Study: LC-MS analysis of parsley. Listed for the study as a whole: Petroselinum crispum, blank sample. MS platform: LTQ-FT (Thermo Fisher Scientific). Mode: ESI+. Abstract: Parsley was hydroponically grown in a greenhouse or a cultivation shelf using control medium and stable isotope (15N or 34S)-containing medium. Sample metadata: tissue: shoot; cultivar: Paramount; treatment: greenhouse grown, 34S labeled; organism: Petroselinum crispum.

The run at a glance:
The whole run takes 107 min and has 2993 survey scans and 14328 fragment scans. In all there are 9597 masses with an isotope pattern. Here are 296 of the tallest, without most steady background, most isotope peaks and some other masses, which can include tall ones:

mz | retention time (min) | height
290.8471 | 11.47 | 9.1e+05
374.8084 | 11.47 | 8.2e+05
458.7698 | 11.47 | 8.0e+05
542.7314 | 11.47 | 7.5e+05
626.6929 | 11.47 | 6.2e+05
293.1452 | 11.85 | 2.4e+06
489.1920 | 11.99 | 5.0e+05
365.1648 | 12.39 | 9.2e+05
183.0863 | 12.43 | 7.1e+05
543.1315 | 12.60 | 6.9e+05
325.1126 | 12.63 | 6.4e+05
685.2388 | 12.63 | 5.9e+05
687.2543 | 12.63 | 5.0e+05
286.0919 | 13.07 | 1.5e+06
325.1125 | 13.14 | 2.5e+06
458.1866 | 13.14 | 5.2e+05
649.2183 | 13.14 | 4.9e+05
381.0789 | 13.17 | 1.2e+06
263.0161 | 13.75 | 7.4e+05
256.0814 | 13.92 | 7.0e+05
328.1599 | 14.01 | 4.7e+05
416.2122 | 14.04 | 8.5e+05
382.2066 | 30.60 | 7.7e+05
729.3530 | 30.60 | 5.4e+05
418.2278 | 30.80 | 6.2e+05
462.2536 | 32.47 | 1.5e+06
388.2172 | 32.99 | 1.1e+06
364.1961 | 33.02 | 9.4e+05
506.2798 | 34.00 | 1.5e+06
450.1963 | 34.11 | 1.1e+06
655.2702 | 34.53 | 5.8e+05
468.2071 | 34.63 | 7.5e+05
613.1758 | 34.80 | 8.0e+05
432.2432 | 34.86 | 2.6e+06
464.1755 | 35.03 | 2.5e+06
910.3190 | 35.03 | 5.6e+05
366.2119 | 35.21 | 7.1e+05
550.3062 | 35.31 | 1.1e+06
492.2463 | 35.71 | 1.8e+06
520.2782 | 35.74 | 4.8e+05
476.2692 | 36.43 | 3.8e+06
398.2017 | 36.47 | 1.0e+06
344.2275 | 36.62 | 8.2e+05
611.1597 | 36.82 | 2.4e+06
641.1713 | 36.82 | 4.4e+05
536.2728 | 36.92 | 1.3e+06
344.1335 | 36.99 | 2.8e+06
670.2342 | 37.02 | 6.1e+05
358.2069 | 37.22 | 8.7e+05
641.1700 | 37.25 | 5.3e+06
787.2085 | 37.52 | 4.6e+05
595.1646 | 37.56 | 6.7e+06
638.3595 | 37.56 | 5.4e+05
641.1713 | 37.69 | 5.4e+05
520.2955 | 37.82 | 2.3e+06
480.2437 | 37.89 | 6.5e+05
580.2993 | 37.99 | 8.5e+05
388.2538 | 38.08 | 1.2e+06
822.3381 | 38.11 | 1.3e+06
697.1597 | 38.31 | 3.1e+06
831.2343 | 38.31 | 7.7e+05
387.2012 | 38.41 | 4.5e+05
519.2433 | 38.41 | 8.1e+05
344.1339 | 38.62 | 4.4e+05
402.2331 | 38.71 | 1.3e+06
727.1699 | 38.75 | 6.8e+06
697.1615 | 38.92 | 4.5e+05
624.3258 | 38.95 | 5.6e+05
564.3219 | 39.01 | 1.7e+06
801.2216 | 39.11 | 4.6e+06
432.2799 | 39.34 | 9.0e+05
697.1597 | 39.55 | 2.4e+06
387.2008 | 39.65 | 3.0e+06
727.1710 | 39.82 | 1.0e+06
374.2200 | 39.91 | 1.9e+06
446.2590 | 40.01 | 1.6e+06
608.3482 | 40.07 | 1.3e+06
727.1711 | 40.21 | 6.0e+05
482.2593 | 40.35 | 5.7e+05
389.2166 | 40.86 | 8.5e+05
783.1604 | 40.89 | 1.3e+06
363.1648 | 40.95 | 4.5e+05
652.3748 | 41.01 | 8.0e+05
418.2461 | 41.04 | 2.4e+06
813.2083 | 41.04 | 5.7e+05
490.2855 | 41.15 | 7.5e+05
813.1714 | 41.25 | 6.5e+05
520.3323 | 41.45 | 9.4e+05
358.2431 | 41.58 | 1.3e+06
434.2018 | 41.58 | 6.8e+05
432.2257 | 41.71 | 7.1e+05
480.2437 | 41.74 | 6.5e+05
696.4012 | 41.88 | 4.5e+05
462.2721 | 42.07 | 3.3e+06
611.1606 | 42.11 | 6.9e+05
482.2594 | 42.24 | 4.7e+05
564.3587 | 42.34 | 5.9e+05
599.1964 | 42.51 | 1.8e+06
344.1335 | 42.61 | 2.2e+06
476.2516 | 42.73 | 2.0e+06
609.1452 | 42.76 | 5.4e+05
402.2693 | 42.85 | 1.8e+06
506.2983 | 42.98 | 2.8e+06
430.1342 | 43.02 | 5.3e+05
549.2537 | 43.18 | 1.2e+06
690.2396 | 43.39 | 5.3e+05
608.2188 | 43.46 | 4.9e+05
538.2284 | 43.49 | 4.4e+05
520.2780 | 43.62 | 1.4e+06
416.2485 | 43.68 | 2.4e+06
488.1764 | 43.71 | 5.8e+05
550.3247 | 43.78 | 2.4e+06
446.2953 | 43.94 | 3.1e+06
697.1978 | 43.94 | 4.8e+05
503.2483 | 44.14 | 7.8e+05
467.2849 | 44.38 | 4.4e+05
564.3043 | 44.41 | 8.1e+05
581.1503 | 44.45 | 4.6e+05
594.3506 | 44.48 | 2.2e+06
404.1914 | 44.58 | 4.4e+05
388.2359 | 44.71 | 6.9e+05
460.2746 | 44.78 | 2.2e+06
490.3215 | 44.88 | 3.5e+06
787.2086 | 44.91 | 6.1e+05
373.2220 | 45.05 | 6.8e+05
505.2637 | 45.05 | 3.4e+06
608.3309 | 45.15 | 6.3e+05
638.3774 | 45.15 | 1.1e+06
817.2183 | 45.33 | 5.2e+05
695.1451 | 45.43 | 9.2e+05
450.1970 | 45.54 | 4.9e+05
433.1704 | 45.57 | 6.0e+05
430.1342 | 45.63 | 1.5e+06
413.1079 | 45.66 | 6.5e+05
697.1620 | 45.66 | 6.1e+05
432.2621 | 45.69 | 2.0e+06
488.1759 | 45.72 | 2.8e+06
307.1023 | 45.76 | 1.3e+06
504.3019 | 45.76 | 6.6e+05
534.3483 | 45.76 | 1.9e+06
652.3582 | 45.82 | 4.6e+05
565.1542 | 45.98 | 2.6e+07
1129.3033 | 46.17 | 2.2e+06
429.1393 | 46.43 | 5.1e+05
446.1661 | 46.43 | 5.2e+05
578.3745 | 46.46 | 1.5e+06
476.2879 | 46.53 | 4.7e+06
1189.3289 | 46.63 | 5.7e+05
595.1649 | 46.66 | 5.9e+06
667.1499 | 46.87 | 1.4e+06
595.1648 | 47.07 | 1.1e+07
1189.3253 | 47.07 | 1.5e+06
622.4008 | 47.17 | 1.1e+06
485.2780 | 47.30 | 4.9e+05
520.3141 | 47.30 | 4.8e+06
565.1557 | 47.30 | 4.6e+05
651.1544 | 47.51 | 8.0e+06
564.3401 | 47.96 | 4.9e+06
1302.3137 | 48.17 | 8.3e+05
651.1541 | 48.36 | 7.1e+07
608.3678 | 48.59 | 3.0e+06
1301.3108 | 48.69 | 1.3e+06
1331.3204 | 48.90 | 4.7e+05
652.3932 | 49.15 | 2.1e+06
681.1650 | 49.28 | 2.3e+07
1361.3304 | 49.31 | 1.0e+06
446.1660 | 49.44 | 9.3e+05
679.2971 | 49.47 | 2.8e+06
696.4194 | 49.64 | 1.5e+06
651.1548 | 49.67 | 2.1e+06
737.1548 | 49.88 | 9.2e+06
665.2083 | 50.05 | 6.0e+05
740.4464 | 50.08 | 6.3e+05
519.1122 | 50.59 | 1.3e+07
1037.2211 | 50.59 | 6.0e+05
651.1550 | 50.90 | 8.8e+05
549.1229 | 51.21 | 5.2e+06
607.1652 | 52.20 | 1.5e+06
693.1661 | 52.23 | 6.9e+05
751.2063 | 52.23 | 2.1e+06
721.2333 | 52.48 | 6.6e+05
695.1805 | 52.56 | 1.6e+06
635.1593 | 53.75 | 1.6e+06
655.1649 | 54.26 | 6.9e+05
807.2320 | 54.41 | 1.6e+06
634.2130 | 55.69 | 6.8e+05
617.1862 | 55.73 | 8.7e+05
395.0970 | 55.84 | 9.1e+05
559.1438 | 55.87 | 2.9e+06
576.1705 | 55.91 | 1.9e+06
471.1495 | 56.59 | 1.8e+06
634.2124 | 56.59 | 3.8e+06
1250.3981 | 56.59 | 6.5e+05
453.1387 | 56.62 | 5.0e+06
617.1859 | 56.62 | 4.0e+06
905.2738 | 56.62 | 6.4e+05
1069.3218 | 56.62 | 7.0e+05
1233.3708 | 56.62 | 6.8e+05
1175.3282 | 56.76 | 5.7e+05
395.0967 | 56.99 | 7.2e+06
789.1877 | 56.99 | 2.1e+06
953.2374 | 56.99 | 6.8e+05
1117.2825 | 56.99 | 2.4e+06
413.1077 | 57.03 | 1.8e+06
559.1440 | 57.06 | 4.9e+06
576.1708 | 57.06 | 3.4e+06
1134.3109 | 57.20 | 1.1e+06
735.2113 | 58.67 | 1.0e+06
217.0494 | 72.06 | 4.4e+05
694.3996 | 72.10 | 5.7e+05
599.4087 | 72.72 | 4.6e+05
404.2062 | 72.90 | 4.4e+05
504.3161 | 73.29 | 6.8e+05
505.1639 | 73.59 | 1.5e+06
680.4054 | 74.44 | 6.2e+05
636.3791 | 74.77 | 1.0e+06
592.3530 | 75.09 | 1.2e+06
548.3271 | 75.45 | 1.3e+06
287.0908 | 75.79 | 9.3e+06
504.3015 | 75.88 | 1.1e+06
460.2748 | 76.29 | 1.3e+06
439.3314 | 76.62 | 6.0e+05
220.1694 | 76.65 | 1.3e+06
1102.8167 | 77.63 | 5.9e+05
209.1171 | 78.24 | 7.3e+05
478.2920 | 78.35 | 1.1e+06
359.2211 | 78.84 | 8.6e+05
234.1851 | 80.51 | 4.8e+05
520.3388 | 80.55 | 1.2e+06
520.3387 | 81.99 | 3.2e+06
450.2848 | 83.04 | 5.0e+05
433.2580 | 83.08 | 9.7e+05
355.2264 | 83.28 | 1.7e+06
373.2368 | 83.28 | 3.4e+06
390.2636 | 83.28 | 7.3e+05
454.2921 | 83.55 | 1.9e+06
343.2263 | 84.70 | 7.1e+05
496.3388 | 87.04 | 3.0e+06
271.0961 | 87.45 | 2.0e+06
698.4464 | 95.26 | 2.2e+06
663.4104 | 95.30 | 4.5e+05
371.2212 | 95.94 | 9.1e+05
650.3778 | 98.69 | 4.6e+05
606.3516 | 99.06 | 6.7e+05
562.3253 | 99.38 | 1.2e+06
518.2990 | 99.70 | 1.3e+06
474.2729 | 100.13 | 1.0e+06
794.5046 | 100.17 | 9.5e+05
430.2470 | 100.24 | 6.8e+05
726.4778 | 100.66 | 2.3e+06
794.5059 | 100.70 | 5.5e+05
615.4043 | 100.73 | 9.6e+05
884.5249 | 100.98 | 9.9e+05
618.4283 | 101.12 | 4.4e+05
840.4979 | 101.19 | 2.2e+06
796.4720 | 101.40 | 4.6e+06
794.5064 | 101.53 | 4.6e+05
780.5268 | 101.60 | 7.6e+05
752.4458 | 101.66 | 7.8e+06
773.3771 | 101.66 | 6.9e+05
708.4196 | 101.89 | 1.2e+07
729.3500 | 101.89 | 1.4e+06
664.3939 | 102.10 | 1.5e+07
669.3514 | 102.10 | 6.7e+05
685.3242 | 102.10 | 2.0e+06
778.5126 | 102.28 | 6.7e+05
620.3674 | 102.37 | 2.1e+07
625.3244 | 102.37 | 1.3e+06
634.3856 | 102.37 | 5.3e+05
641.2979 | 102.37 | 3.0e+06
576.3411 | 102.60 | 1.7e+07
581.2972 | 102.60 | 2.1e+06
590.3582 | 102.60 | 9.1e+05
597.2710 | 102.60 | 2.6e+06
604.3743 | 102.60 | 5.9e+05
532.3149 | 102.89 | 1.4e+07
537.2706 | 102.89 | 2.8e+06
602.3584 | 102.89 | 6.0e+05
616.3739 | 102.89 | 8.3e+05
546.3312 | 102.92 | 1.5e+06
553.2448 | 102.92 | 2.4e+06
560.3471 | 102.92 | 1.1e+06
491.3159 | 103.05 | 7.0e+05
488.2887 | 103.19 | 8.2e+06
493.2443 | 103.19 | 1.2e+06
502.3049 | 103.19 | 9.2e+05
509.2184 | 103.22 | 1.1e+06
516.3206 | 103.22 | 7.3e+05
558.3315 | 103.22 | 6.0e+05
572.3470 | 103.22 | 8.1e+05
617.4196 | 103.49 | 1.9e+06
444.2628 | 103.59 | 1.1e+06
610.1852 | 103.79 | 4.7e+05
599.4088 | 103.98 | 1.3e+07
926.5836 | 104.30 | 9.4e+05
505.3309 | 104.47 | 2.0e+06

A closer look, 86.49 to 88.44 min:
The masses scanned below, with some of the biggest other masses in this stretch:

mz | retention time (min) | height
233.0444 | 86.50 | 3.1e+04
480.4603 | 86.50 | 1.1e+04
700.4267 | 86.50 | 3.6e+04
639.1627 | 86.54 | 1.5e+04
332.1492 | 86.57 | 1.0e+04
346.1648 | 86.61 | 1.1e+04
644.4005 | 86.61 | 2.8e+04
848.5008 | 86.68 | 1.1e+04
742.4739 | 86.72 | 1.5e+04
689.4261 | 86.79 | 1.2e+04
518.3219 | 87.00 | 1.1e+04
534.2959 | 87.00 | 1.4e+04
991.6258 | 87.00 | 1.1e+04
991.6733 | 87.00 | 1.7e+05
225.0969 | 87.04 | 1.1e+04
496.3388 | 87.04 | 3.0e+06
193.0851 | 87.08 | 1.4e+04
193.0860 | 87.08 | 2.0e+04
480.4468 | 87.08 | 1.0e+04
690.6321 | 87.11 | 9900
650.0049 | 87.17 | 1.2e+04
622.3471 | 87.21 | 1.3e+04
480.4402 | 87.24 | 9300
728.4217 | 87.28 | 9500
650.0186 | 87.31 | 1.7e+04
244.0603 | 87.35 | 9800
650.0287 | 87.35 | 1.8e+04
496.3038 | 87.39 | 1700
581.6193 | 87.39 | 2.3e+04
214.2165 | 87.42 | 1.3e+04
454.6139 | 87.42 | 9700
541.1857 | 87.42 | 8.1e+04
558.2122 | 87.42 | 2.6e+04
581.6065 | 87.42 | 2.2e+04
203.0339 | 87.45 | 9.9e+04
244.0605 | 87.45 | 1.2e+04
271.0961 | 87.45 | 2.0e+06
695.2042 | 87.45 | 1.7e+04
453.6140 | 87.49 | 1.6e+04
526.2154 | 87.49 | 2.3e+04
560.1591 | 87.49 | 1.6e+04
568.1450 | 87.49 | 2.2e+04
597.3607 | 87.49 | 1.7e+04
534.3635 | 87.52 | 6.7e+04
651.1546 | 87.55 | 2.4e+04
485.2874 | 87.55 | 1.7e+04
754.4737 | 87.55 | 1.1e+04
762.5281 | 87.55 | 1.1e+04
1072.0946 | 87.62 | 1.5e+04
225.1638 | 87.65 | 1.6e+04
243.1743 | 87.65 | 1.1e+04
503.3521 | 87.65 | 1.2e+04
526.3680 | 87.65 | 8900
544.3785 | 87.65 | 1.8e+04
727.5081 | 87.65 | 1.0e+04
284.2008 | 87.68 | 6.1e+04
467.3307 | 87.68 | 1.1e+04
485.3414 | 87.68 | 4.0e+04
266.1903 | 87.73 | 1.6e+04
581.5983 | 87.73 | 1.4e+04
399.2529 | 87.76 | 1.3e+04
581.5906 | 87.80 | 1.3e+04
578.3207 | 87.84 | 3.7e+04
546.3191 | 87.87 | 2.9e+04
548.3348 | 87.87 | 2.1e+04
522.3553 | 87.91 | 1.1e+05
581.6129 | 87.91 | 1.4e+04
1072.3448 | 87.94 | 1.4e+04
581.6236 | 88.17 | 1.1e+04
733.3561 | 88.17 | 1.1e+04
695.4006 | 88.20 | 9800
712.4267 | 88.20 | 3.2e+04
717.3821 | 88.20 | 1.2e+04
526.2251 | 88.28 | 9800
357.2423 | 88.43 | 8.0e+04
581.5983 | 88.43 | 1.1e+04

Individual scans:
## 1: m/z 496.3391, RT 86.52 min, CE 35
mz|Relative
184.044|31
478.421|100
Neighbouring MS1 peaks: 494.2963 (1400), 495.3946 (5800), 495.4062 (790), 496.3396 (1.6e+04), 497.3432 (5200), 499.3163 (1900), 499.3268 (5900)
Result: Tentative composition C24H51NO7P+. A better scan would help confirm this. Much of the strong signal is not assigned to this ion.

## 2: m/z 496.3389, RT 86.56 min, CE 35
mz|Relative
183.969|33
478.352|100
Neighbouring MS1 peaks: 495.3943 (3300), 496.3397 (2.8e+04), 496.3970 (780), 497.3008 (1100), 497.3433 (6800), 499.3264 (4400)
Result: Tentative composition C24H51NO7P+. A better scan would help confirm this. Much of the strong signal is not assigned to this ion.

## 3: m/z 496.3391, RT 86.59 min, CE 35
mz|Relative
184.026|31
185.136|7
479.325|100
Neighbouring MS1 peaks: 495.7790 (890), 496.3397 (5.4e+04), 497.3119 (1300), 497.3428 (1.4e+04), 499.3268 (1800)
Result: Tentative composition C24H51NO7P+. A better scan would help confirm this. Much of the strong signal is not assigned to this ion.

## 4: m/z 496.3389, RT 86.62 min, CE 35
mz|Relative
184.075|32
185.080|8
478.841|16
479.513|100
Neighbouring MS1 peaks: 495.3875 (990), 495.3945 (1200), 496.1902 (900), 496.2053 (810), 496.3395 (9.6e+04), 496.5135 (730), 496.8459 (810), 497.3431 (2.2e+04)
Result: Tentative composition C24H51NO7P+. Much of the strong signal is not assigned to this ion.

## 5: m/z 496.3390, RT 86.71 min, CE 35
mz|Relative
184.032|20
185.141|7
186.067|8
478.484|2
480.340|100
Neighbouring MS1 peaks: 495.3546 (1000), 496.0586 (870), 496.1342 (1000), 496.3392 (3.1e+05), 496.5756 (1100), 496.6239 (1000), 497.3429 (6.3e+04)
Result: The ion is C24H51NO7P+. A better scan would help confirm this. Much of the strong signal is not assigned to this ion.

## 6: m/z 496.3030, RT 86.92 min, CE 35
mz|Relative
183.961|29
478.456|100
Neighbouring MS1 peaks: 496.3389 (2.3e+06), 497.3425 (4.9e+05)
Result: Tentative composition C23H47NO8P+. A better scan would help confirm this. Much of the strong signal is not assigned to this ion. The spectrum may be mixed.

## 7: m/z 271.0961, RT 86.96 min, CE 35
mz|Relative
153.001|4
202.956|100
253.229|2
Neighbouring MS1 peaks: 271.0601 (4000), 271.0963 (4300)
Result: The ion is C16H15O4+. A better scan would help confirm this. Much of the strong signal is not assigned to this ion.

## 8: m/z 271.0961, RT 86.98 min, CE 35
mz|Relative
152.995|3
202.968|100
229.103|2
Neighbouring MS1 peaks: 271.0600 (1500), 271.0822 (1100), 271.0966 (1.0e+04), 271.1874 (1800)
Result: The ion is C16H15O4+. A better scan would help confirm this. Much of the strong signal is not assigned to this ion.

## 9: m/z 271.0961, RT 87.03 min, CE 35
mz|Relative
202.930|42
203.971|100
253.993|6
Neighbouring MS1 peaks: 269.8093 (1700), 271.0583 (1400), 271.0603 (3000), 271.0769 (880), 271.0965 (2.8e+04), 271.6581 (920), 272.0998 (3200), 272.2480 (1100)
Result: The ion is C16H15O4+. A better scan would help confirm this. Much of the strong signal is not assigned to this ion.

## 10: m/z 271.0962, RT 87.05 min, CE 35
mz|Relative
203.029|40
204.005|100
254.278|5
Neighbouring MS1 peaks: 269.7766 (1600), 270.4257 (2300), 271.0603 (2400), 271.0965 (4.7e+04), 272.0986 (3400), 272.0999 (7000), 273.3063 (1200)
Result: The ion is C16H15O4+. A better scan would help confirm this. Much of the strong signal is not assigned to this ion.

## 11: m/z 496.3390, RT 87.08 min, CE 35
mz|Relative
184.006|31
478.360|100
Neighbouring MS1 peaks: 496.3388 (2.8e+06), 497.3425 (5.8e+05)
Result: Tentative composition C24H51NO7P+. A better scan would help confirm this. Much of the strong signal is not assigned to this ion.

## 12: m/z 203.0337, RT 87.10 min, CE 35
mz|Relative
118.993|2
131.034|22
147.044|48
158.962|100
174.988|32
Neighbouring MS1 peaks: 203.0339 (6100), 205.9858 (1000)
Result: The ion is C11H7O4+. A better scan would help confirm this. Much of the strong signal is not assigned to this ion.

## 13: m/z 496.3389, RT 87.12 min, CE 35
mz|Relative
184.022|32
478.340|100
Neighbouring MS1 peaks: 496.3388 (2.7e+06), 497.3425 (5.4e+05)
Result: Tentative composition C24H51NO7P+. A better scan would help confirm this. Much of the strong signal is not assigned to this ion.

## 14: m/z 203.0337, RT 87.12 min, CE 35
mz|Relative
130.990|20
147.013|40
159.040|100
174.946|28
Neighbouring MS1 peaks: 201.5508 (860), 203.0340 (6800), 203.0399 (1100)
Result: The ion is C11H7O4+. A better scan would help confirm this.

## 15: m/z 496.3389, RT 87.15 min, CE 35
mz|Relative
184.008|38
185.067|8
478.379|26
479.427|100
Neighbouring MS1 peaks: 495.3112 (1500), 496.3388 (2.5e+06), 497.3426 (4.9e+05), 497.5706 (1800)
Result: Tentative composition C24H51NO7P+. Much of the strong signal is not assigned to this ion.

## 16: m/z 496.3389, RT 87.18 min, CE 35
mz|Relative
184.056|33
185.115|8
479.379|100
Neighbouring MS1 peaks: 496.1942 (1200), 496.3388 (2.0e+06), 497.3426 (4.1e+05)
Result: Tentative composition C24H51NO7P+. A better scan would help confirm this. Much of the strong signal is not assigned to this ion.

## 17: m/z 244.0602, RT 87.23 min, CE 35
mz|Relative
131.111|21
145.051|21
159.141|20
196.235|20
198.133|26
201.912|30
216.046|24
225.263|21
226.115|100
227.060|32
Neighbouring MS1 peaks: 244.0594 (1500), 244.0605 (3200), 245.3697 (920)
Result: Tentative composition C13H10NO4+. This ion alone may not settle the call. Much of the strong signal is not assigned to this ion.

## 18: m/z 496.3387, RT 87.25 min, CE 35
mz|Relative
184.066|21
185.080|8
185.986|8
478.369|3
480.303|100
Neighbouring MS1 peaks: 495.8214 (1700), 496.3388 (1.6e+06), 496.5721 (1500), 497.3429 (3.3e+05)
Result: Tentative composition C24H51NO7P+. A better scan would help confirm this. Much of the strong signal is not assigned to this ion.

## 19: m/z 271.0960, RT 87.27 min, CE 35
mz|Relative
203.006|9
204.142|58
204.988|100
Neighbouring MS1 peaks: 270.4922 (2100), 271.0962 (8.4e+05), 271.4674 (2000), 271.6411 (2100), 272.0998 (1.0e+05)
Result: The ion is C16H15O4+. A better scan would help confirm this. Much of the strong signal is not assigned to this ion.

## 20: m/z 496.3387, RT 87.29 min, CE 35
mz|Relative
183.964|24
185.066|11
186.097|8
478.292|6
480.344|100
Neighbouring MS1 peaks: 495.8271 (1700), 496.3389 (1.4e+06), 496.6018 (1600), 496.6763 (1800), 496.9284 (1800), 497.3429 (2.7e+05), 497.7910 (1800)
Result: Tentative composition C24H51NO7P+.

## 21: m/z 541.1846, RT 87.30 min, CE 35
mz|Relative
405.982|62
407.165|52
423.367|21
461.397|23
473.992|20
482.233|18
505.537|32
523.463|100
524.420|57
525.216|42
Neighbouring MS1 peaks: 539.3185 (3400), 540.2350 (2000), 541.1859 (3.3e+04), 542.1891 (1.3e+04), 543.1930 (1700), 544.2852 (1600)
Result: Tentative composition C32H29O8+. This ion alone may not settle the call. Much of the strong signal is not assigned to this ion.

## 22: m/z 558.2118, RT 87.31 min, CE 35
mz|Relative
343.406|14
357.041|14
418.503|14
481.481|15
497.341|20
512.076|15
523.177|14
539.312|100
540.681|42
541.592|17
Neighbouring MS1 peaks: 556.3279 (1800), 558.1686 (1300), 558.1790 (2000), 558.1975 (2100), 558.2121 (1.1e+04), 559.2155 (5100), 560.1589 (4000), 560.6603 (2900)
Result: Tentative composition C32H32NO8+. This ion alone may not settle the call. Much of the strong signal is not assigned to this ion.

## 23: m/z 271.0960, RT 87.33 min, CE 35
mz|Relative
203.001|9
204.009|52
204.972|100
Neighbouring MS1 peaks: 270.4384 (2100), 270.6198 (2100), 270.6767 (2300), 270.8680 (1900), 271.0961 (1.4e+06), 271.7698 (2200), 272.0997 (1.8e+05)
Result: The ion is C16H15O4+. A better scan would help confirm this. Much of the strong signal is not assigned to this ion.

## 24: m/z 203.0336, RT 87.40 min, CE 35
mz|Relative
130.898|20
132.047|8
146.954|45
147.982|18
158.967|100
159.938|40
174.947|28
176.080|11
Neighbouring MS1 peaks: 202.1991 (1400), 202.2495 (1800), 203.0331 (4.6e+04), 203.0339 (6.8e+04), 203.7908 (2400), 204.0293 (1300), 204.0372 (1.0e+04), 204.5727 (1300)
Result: Reads as inorganic or metal-containing ion.

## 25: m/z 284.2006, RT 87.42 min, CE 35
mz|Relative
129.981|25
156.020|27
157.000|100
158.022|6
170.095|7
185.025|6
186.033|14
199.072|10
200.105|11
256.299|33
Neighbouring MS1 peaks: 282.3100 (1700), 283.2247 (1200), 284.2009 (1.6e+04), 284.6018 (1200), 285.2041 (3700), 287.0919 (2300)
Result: The ion is C19H26NO+. A better scan would help confirm this. Much of the strong signal is not assigned to this ion.

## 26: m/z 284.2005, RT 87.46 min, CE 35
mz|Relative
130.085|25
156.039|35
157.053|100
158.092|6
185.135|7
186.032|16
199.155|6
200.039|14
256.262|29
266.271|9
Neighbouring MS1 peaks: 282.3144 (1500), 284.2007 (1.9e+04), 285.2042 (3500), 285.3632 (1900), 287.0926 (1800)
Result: The ion is C19H26NO+. A better scan would help confirm this.

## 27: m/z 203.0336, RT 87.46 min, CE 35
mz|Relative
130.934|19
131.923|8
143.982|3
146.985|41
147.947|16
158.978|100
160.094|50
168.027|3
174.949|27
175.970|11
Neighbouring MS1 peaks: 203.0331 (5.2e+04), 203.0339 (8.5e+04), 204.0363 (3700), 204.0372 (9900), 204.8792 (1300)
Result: Reads as inorganic or metal-containing ion.

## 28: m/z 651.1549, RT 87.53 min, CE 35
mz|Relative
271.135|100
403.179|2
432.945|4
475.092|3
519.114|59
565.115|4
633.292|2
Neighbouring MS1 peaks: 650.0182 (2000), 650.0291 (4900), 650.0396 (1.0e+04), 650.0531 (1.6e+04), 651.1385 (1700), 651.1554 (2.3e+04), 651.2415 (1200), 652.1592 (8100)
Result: The ion is C29H31O17+. A better scan would help confirm this.

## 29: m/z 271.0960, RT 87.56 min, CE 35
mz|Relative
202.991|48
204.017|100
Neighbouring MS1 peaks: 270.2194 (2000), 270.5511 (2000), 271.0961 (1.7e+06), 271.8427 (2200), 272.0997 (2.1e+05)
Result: Tentative composition C16H15O4+. A better scan would help confirm this. Much of the strong signal is not assigned to this ion.

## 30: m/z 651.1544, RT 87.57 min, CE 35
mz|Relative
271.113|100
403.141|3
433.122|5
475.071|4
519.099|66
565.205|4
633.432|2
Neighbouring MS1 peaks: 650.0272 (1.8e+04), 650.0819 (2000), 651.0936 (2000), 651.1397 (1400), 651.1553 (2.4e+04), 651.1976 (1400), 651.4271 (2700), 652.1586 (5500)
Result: The ion is C29H31O17+. A better scan would help confirm this.
Peak formulas, by exact mass:
- 271.113 = C20H15O+
- 519.099 = C20H23O16+ (C9H8O lost)

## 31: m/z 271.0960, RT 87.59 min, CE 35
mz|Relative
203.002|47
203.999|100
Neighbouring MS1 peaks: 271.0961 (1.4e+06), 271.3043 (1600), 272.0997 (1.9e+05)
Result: Tentative composition C16H15O4+. A better scan would help confirm this. Much of the strong signal is not assigned to this ion.

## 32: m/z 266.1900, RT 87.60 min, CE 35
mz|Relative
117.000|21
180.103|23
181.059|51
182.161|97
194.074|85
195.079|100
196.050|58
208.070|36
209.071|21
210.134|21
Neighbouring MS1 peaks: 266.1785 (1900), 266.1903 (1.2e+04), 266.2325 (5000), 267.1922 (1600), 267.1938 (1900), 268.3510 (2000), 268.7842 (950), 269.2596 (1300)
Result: Tentative composition C19H24N+. This ion alone may not settle the call. Much of the strong signal is not assigned to this ion.

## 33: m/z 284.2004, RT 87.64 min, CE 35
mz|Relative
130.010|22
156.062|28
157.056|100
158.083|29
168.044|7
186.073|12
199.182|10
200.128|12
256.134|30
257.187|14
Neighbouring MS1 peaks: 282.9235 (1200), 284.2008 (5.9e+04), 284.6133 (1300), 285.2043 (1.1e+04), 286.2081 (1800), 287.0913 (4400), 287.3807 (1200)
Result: The ion is C19H26NO+. A better scan would help confirm this. Much of the strong signal is not assigned to this ion.

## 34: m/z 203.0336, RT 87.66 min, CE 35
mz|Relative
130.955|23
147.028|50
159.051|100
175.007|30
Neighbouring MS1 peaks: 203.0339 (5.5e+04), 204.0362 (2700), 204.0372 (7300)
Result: The ion is C11H7O4+. A better scan would help confirm this. Much of the strong signal is not assigned to this ion.

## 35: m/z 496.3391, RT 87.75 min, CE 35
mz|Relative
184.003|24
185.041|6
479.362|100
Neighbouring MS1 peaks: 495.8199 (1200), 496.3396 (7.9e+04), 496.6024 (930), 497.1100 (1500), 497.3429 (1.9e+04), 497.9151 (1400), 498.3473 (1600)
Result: Tentative composition C24H51NO7P+. A better scan would help confirm this. Much of the strong signal is not assigned to this ion.

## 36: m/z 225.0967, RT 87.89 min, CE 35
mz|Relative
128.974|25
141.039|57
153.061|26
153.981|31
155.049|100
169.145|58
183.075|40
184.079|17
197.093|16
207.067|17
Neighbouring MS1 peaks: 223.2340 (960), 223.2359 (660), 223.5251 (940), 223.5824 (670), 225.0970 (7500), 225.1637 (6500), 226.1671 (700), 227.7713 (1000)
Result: Formula: undetermined. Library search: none. The spectrum may be mixed.

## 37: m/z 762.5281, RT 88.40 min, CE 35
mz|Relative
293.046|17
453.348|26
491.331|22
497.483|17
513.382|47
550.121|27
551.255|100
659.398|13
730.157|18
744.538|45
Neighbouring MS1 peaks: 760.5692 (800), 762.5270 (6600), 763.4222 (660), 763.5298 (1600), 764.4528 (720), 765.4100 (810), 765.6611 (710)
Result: Tentative composition C40H77NO10P+. Much of the strong signal is not assigned to this ion.

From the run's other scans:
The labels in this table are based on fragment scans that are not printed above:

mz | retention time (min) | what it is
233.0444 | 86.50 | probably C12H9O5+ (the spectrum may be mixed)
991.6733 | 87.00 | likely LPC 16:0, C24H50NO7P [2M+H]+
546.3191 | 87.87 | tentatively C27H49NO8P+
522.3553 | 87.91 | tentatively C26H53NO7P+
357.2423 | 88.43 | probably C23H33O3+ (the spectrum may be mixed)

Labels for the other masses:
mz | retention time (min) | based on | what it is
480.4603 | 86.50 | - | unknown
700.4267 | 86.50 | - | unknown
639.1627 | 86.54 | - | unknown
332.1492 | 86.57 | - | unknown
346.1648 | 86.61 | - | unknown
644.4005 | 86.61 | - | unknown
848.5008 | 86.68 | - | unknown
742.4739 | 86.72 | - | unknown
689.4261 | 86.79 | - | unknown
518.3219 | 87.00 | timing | probably [M+Na]+ of the molecule that gives 496.3388 (tentatively C24H50NO7P)
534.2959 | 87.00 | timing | probably [M+K]+ of the molecule that gives 496.3388 (tentatively C24H50NO7P)
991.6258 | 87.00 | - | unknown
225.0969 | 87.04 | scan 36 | unknown
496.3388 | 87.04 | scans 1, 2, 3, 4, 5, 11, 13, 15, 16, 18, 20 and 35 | tentatively C24H51NO7P+ (the spectrum may be mixed), which with 518.3219 and 534.2959 fits [M+H]+ of C24H50NO7P
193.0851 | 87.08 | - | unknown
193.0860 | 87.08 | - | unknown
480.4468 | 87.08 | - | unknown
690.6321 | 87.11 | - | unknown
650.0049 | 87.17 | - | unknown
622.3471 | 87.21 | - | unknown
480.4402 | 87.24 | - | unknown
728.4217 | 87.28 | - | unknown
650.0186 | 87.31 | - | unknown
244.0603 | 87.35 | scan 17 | tentatively C13H10NO4+ (the spectrum may be mixed)
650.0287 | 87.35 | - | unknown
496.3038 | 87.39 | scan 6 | tentatively C23H47NO8P+ (the spectrum may be mixed)
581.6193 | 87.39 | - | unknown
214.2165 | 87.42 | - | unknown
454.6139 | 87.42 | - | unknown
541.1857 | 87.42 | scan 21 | tentatively C32H29O8+ (the spectrum may be mixed)
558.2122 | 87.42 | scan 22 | tentatively C32H32NO8+ (the spectrum may be mixed)
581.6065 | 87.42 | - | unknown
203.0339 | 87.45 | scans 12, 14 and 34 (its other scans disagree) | probably C11H7O4+ (the spectrum may be mixed)
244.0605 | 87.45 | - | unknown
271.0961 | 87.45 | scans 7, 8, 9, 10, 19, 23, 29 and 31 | probably C16H15O4+ (the spectrum may be mixed)
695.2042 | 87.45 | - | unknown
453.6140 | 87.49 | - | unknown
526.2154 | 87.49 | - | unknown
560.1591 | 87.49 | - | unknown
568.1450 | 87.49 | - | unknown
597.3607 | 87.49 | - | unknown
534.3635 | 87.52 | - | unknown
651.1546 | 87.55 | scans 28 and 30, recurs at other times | probably C29H31O17+ (perhaps background, or a peak's tail)
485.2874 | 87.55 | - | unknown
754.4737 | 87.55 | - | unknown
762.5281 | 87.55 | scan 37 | tentatively C40H77NO10P+ (the spectrum may be mixed)
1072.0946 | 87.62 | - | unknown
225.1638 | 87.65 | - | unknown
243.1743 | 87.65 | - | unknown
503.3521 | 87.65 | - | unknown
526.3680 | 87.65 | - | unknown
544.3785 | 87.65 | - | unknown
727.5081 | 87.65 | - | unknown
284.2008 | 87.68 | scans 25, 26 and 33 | probably C19H26NO+ (the spectrum may be mixed)
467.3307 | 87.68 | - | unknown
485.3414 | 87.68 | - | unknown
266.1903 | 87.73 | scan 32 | tentatively C19H24N+ (the spectrum may be mixed)
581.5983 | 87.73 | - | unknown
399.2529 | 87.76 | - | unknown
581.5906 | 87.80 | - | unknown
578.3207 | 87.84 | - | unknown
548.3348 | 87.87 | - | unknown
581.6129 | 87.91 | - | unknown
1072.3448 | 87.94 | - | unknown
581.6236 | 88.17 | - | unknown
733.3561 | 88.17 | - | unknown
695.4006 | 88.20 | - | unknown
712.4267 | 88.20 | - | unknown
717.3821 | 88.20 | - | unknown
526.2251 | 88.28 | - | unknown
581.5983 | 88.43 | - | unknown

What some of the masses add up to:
- At 87.04 min, 3 masses probably come from one molecule, C24H50NO7P: 496.3388 [M+H]+, 518.3219 [M+Na]+ and 534.2959 [M+K]+.